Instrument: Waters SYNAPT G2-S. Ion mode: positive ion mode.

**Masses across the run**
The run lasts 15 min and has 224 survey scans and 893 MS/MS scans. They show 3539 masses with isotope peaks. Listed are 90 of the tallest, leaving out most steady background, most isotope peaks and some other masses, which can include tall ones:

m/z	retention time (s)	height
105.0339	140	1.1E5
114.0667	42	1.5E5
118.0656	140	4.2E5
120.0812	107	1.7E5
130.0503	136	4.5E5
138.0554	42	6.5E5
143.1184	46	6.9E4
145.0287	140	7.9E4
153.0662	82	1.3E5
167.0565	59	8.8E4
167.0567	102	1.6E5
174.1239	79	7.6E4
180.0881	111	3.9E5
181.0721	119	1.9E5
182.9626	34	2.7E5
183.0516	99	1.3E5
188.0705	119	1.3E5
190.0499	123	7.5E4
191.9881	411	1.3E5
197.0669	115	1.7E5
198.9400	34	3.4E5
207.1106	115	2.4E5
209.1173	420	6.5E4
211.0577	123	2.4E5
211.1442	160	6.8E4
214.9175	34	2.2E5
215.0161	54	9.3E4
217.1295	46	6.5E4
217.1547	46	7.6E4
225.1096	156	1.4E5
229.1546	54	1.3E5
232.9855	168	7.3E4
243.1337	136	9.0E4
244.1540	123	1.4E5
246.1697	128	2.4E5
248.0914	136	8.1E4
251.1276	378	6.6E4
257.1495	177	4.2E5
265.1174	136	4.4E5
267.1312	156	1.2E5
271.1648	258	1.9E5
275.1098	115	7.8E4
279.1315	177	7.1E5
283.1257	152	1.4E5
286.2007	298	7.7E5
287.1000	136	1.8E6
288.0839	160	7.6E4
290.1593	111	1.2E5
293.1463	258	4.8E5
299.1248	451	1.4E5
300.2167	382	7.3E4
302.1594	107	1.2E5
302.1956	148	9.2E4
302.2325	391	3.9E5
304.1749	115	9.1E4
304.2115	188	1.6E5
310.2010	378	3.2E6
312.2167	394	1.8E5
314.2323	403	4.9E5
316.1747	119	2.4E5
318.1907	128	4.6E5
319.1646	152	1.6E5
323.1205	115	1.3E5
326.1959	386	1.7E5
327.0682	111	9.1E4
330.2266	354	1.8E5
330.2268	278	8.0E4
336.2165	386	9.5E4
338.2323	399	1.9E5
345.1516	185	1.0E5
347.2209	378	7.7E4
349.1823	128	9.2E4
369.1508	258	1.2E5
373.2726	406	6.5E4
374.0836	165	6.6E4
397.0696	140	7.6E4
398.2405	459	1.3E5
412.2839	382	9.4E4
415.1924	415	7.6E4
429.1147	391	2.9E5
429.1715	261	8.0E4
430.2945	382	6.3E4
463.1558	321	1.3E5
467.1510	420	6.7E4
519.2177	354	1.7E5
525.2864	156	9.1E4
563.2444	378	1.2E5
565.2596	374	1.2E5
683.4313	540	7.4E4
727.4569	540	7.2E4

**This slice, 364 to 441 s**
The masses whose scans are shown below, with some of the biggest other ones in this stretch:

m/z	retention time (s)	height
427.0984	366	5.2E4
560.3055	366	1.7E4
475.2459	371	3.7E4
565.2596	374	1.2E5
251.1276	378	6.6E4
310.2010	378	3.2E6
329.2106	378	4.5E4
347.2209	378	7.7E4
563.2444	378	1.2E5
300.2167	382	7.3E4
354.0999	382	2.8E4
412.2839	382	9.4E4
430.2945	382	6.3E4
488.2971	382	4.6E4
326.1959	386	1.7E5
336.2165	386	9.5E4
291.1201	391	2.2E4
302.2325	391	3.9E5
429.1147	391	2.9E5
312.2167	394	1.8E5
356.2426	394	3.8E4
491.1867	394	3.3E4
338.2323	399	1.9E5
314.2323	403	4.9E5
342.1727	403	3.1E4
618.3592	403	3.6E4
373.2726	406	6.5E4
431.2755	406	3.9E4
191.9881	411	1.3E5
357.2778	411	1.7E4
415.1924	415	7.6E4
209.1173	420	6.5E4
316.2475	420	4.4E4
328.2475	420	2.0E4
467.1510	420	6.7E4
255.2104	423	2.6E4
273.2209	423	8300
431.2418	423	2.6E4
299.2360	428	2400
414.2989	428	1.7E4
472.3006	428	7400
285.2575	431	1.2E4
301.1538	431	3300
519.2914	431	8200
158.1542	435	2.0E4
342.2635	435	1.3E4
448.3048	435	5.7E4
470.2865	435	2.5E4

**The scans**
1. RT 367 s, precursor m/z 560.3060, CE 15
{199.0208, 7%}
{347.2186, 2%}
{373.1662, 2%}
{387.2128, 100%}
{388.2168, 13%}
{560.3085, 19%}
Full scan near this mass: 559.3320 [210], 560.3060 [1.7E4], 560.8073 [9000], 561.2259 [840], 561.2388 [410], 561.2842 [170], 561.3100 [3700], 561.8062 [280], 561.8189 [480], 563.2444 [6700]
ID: Composition C27H46NO11+; not identified further. Class: Steroids and steroid derivatives. This ion alone may not settle the call.

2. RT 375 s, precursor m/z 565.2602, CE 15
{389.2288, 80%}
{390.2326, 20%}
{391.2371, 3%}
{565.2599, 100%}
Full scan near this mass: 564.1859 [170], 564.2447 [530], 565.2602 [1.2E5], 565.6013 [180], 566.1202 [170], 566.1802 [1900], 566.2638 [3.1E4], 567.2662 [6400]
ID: C27H42NaO11+; most likely C27H42O11 as [M+Na]+. No structure assigned. Class: Steroids and steroid derivatives.
Structure candidates for C27H42O11 [M+Na]+, most likely first:
- Cortolone-3-glucuronide, CC12CC(OC3OC(C(=O)O)C(O)C(O)C3O)CCC1CCC1C2C(=O)CC2(C)C1CCC2(O)C(O)CO (0.21)
- CC12CCC(O)CC1CCC1C2C(O)CC2(C)C1CCC2(O)C(=O)COC1OC(C(=O)O)C(O)C(O)C1O (0.11)
- CC12CCC(OC3OC(C(=O)O)C(O)C(O)C3O)CC1CCC1C2C(O)CC2(C)C1CCC2(O)C(=O)CO (0.08)
- CC12CC(=O)C(OC3OC(C(=O)O)C(O)C(O)C3O)CC1CCC1C2C(O)CC2(C)C1CCC2(O)CCO (0.05)
- something else (0.55)
Annotated peaks:
- 565.2599 C27H42NaO11+ (precursor)
- 389.2288 C21H34NaO5+ (loss of C6H8O6)

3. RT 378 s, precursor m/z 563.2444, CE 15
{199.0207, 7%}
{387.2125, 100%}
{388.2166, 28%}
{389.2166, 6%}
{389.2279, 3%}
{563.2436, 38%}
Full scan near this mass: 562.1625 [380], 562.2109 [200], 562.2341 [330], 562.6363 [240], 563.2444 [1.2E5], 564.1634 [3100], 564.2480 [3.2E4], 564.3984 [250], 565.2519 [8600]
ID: C27H40NaO11+; most likely C27H40O11 as [M+Na]+. No structure assigned.
Structure candidates for C27H40O11 [M+Na]+, most likely first:
- Tetrahydroaldosterone-3-glucuronide, CC12CCC(OC3OC(C(=O)O)C(O)C(O)C3O)CC1CCC1C2C2CC3(C(O)O2)C(C(=O)CO)CCC13 (0.16)
- CC12CCC(O)CC1CCC1C2C(=O)CC2(C)C1CCC2(O)C(=O)COC1OC(C(=O)O)C(O)C(O)C1O (0.12)
- something else (0.72)
Annotated peaks:
- 563.2436 C27H40NaO11+ (precursor)
- 387.2125 C21H32NaO5+ (loss of C6H8O6)
- 199.0207 C6H8NaO6+

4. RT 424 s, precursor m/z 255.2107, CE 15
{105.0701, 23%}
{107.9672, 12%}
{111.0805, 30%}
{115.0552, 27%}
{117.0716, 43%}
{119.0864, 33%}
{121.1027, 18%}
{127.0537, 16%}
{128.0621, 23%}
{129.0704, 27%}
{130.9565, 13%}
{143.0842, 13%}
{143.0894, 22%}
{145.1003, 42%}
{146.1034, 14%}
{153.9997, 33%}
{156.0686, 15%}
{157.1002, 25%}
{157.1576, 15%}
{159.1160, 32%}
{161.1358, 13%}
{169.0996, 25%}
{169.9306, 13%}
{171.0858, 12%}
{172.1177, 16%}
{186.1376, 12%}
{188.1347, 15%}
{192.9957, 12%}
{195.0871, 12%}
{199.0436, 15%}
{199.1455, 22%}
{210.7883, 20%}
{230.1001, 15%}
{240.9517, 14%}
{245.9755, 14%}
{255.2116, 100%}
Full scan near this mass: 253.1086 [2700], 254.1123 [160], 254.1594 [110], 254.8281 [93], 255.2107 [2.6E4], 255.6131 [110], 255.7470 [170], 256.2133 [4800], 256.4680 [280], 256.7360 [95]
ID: Composition C19H27+; not identified further. This ion alone may not settle the call. Much of the strong signal is not assigned to this ion.

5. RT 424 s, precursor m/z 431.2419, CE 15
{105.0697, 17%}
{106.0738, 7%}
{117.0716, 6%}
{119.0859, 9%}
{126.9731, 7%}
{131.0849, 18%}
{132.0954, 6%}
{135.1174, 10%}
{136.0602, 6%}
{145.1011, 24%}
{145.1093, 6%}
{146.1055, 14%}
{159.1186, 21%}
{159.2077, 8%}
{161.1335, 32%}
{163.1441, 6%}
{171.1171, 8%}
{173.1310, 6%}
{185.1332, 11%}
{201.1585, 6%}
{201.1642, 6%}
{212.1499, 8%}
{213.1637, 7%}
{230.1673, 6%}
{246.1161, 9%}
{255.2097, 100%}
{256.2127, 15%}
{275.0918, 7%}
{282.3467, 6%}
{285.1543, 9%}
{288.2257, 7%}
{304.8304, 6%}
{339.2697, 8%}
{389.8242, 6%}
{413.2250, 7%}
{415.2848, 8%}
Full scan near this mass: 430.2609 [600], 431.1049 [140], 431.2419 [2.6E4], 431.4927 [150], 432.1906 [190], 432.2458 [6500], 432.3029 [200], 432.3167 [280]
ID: Tentative composition C25H35O6+.
Annotated peaks:
- 275.0918 C15H15O5+ (loss of C10H20O)
- 255.2097 C19H27+ (loss of C6H8O6)
- 213.1637 C16H21+
- 201.1642 C15H21+
- 185.1332 C14H17+
- 171.1171 C13H15+
- 161.1335 C12H17+
- 145.1011 C11H13+
- 135.1174 C10H15+
- 131.0849 C10H11+
- 119.0859 C9H11+
- 105.0697 C8H9+

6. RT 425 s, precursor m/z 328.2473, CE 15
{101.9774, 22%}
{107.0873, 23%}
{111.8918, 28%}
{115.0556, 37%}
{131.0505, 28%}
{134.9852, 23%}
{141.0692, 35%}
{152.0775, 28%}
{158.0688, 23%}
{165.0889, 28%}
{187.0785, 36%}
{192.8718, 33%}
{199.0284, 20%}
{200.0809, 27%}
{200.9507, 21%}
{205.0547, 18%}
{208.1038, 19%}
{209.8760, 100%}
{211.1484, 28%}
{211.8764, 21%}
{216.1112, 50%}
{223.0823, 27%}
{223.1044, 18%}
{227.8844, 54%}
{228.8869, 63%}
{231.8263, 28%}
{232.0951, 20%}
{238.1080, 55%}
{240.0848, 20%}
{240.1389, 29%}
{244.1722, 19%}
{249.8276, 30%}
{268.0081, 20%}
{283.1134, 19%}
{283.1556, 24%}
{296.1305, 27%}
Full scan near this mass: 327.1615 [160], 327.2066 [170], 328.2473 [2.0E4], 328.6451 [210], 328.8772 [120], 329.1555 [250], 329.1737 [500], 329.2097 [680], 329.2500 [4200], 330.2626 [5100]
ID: Tentative composition C18H34NO4+. This scan alone may not settle the call. Much of the strong signal is not assigned to this ion.

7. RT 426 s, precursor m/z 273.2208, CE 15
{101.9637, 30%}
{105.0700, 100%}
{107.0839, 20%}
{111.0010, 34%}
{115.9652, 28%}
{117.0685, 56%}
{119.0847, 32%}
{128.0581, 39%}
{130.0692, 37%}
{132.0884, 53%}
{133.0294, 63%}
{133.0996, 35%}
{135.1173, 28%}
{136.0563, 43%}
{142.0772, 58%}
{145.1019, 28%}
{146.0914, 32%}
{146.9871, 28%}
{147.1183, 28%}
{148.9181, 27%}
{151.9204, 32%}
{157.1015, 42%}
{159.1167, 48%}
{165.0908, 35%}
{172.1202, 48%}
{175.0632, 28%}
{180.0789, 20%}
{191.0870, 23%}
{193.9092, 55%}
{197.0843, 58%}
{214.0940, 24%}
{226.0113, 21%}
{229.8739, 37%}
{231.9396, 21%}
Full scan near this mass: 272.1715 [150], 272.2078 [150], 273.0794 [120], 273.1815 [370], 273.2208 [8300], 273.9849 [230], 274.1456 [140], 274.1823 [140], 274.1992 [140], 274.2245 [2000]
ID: Tentative composition C19H29O+. Much of the strong signal is not assigned to this ion.

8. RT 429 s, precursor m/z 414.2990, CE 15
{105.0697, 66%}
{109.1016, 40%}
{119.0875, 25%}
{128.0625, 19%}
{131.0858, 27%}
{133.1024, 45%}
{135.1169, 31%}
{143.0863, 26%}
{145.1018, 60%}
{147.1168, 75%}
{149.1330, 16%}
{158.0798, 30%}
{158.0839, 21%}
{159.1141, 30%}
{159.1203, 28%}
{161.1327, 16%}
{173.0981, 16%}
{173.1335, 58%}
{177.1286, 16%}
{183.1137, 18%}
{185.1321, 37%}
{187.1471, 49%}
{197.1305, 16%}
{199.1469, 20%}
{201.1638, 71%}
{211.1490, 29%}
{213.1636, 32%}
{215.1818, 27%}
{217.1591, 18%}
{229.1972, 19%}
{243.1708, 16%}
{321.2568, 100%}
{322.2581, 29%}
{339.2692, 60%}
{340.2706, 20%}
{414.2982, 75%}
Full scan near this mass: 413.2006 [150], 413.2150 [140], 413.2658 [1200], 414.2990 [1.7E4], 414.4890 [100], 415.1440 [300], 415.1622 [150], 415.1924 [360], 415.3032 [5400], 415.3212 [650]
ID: Likely glycodeoxycholic acid, CC(CCC(=O)NCC(=O)O)C1CCC2C3CCC4CC(O)CCC4(C)C3CC(O)C12C (C26H43NO5, [M+H-2H2O]+). Class: Steroids and steroid derivatives.
Structure candidates for C26H43NO5 [M+H-2H2O]+, most likely first:
- glycodeoxycholic acid, CC(CCC(=O)NCC(=O)O)C1CCC2C3CCC4CC(O)CCC4(C)C3CC(O)C12C (0.81)
- Glycoursodeoxycholic acid, CC(CCC(=O)NCC(=O)O)C1CCC2C3C(O)CC4CC(O)CCC4(C)C3CCC12C (0.04)
- something else (0.15)
Annotated peaks:
- 414.2982 C26H40NO3+ (precursor)
- 339.2692 C24H35O+ (loss of C2H5NO2)
- 321.2568 C24H33+ (loss of C2H7NO3)
- 229.1972 C17H25+ (loss of C9H15NO3)
- 217.1591 C15H21O+ (loss of C11H19NO2)
- 213.1636 C16H21+
- 211.1490 C16H19+
- 201.1638 C15H21+
- 199.1469 C15H19+
- 187.1471 C14H19+
- 185.1321 C14H17+
- 177.1286 C12H17O+
- 173.1335 C13H17+
- 161.1327 C12H17+
- 149.1330 C11H17+
- 147.1168 C11H15+
- 145.1018 C11H13+
- 143.0863 C11H11+
- 135.1169 C10H15+
- 133.1024 C10H13+
- 131.0858 C10H11+
- 109.1016 C8H13+
- 105.0697 C8H9+

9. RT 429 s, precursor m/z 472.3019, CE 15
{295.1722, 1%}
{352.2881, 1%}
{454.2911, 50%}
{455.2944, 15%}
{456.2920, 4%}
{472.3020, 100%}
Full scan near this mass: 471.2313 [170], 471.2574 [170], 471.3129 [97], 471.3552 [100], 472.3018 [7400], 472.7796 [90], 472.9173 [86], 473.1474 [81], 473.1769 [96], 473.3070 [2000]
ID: Tentative composition C26H43NNaO5+.
Annotated peaks:
- 472.3020 C26H43NNaO5+ (precursor)
- 454.2911 C26H41NNaO4+ (loss of H2O)

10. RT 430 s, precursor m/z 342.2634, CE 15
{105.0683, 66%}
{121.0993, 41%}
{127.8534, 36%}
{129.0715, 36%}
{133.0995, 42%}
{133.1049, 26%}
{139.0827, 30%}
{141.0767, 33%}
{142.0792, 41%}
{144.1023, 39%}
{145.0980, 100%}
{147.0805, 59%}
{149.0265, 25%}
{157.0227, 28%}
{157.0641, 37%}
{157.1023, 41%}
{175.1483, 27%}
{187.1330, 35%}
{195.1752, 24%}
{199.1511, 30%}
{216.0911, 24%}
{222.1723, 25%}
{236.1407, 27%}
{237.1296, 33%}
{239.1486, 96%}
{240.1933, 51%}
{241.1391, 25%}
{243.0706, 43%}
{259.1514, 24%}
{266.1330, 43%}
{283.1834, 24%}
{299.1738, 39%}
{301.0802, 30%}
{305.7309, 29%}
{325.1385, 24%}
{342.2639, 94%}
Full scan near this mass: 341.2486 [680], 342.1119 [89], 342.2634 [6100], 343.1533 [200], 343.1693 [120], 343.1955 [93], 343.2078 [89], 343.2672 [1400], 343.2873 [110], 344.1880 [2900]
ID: Tentative composition C19H36NO4+. This scan alone may not settle the call. Much of the strong signal is not assigned to this ion.

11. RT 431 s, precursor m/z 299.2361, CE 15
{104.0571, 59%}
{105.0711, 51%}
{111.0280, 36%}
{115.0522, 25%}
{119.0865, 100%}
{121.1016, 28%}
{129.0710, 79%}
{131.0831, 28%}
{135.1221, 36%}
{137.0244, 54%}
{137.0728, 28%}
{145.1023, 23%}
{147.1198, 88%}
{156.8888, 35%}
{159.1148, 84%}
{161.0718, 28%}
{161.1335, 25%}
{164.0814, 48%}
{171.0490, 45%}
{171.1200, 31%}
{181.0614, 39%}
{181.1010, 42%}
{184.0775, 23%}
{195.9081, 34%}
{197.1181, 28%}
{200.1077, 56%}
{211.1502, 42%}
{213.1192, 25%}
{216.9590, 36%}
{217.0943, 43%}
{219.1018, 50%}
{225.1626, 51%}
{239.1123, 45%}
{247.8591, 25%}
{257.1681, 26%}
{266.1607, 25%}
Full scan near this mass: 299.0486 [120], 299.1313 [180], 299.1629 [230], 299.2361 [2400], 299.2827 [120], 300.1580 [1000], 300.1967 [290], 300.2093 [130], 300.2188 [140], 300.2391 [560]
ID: Tentative composition C21H31O+. Much of the strong signal is not assigned to this ion.

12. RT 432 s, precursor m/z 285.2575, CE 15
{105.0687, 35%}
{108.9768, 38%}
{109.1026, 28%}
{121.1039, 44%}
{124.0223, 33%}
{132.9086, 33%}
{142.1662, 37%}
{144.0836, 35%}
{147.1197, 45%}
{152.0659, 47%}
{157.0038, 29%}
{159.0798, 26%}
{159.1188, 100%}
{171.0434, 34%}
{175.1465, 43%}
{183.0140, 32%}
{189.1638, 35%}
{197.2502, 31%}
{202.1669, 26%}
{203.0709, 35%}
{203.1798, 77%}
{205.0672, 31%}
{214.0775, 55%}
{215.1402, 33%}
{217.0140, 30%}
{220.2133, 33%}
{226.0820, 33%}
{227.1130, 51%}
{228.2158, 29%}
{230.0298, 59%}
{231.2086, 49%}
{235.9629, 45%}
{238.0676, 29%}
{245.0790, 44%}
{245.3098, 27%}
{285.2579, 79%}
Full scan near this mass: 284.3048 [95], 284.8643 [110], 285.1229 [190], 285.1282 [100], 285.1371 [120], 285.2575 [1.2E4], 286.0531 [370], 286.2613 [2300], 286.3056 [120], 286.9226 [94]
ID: Tentative composition C21H33+. This scan alone may not settle the call. Much of the strong signal is not assigned to this ion.

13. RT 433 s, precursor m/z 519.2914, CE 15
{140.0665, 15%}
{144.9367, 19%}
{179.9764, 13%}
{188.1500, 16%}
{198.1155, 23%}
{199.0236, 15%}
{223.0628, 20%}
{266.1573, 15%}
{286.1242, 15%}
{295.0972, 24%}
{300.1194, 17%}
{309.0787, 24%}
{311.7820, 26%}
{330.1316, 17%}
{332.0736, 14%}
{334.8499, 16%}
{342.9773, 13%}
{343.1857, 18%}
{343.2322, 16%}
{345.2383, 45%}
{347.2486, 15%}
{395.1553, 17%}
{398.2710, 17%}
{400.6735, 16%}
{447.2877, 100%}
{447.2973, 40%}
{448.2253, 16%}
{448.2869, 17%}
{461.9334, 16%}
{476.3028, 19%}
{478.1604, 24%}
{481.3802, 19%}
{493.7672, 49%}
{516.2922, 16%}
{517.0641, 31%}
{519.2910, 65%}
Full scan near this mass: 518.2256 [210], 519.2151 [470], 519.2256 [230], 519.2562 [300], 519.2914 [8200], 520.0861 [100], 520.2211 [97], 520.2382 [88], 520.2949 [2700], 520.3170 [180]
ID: Tentative composition C27H44NaO8+. This scan alone may not settle the call. Much of the strong signal is not assigned to this ion.

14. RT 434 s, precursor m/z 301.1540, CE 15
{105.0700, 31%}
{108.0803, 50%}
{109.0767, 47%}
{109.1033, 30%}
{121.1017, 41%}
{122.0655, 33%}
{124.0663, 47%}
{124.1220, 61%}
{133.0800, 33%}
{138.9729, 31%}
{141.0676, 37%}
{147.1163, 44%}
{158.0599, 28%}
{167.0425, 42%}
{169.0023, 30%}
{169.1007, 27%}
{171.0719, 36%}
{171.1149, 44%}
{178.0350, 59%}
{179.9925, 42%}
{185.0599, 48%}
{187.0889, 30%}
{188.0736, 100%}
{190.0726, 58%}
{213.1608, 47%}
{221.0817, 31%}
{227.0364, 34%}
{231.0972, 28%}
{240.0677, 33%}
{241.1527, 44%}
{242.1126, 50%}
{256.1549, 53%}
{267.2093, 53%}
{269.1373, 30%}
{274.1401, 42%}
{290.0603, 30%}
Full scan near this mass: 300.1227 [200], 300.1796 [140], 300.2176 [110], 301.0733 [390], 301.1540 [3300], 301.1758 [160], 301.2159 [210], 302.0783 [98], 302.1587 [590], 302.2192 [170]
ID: By mass alone: 121.1017 C9H13+, 109.0767 C6H9N2+, 105.0700 C8H9+.

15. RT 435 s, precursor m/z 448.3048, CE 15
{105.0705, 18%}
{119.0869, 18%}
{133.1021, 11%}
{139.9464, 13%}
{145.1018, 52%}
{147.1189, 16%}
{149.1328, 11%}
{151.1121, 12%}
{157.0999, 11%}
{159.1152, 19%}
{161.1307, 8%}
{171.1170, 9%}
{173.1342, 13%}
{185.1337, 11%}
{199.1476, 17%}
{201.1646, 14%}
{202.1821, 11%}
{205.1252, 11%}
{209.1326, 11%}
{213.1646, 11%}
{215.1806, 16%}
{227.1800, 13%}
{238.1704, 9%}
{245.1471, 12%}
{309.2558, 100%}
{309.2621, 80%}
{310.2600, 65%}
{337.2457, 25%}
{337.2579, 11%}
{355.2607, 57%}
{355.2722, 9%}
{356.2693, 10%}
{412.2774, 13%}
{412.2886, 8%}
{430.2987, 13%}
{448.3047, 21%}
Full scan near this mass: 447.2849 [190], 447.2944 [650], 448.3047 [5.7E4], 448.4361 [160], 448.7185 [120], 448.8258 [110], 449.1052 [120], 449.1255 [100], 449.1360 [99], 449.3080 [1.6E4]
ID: C26H42NO5+; most likely C26H41NO5 as [M+H]+. No structure assigned. Class: Steroids and steroid derivatives.
Structure candidates for C26H41NO5 [M+H]+, most likely first:
- CC(CCC(=O)NCC(=O)O)C1CCC2C3CCC4CC(O)CCC4(C)C3CC(=O)C12C (in silico) (0.12)
- something else (0.88)
Annotated peaks:
- 448.3047 C26H42NO5+ (precursor)
- 430.2987 C26H40NO4+ (loss of H2O)
- 412.2886 C26H38NO3+ (loss of 2 H2O)
- 355.2607 C24H35O2+ (loss of C2H7NO3)
- 309.2558 C23H33+ (loss of C3H9NO5)
- 227.1800 C17H23+
- 215.1806 C16H23+
- 213.1646 C16H21+
- 209.1326 C16H17+
- 202.1821 C11H24NO2+
- 201.1646 C15H21+
- 199.1476 C15H19+
- 185.1337 C14H17+
- 173.1342 C13H17+
- 171.1170 C13H15+
- 151.1121 C10H15O+
- 149.1328 C11H17+
- 145.1018 C11H13+
- 133.1021 C10H13+
- 119.0869 C9H11+
- 105.0705 C8H9+

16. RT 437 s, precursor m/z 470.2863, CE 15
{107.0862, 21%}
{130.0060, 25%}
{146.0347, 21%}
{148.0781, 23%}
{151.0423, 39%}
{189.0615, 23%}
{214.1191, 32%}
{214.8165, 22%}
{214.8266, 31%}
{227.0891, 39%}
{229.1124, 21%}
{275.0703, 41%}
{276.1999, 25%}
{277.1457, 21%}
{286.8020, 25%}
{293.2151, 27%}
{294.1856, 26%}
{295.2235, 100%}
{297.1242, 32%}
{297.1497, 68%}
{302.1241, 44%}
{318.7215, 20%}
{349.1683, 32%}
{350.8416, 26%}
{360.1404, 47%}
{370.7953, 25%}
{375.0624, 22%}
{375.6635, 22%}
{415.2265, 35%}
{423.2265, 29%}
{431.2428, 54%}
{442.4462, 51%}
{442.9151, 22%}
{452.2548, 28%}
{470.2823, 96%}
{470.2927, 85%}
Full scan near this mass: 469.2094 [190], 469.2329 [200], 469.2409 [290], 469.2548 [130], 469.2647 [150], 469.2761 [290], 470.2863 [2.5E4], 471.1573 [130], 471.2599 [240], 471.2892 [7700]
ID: Appears at about the same time as scan 15, and together they fit one molecule, C26H41NO5, as [M+H]+ there and [M+Na]+ here. So this ion is probably C26H41NNaO5+.

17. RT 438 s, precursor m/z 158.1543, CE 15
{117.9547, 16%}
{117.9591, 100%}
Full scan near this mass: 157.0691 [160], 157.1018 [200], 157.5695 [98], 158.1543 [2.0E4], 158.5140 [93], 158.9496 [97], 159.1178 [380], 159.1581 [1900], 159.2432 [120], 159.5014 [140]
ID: Tentative composition C9H20NO+. This scan alone may not settle the call. Much of the strong signal is not assigned to this ion.

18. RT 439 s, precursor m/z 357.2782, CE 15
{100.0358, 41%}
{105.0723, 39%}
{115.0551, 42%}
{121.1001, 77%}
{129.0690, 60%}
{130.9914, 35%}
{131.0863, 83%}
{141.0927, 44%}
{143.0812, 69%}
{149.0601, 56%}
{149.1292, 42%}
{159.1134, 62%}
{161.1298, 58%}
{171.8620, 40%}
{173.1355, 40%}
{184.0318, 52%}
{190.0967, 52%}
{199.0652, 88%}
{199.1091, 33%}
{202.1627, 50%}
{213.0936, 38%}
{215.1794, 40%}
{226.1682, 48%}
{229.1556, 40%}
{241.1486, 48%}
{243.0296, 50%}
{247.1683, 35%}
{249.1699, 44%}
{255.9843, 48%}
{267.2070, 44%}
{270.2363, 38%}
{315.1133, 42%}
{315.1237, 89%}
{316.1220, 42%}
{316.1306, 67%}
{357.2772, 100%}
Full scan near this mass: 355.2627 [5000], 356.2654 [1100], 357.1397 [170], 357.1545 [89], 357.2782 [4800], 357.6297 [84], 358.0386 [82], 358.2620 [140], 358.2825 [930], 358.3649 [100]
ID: Tentative composition C24H37O2+. This scan alone may not settle the call. Much of the strong signal is not assigned to this ion.

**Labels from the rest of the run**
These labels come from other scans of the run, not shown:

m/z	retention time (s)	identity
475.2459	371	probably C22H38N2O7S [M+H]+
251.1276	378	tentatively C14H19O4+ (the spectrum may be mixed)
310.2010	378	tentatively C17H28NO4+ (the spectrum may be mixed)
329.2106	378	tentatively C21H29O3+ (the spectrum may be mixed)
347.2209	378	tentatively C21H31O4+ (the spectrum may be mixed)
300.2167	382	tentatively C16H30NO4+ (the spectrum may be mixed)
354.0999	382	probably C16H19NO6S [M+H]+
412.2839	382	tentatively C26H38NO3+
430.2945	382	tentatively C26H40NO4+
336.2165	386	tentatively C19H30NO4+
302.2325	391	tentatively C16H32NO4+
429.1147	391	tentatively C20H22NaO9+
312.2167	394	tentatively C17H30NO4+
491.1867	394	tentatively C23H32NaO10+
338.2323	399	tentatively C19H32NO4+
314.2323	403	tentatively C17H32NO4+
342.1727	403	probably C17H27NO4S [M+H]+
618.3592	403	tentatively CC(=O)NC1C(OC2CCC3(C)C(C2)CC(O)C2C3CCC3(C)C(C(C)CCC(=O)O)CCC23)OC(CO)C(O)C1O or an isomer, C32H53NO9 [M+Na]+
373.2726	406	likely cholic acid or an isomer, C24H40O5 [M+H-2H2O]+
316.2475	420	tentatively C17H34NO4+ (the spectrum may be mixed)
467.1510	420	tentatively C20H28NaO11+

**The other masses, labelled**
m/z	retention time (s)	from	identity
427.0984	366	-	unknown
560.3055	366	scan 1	probably C27H46NO11+
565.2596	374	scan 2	probably C27H42O11 [M+Na]+
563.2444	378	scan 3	probably C27H40O11 [M+Na]+
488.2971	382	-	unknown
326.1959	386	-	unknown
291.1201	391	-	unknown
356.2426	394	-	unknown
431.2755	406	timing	probably [M+Na]+ of the molecule that gives 373.2726 (likely cholic acid or an isomer)
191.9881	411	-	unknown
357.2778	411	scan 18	tentatively C24H37O2+ (the spectrum may be mixed)
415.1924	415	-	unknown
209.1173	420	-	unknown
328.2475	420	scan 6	tentatively C18H34NO4+ (the spectrum may be mixed)
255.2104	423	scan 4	probably C19H27+ (the spectrum may be mixed)
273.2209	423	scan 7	tentatively C19H29O+ (the spectrum may be mixed)
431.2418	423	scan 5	tentatively C25H35O6+
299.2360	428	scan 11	tentatively C21H31O+ (the spectrum may be mixed)
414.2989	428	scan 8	likely glycodeoxycholic acid, C26H43NO5 [M+H-2H2O]+
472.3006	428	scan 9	tentatively C26H43NNaO5+
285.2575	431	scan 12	tentatively C21H33+ (the spectrum may be mixed)
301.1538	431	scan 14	unknown
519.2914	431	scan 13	tentatively C27H44NaO8+ (the spectrum may be mixed)
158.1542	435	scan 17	tentatively C9H20NO+ (the spectrum may be mixed)
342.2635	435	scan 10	tentatively C19H36NO4+ (the spectrum may be mixed)
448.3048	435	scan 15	probably C26H41NO5 [M+H]+
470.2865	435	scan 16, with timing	probably [M+Na]+ of the molecule that gives 448.3048 (C26H41NO5)

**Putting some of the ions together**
- At 406 s, 2 masses probably come from one molecule, likely cholic acid or an isomer (C24H40O5): 373.2726 [M+H-2H2O]+ and 431.2755 [M+Na]+.
- At 435 s, 2 masses probably come from one molecule, C26H41NO5: 448.3048 [M+H]+ and 470.2865 [M+Na]+.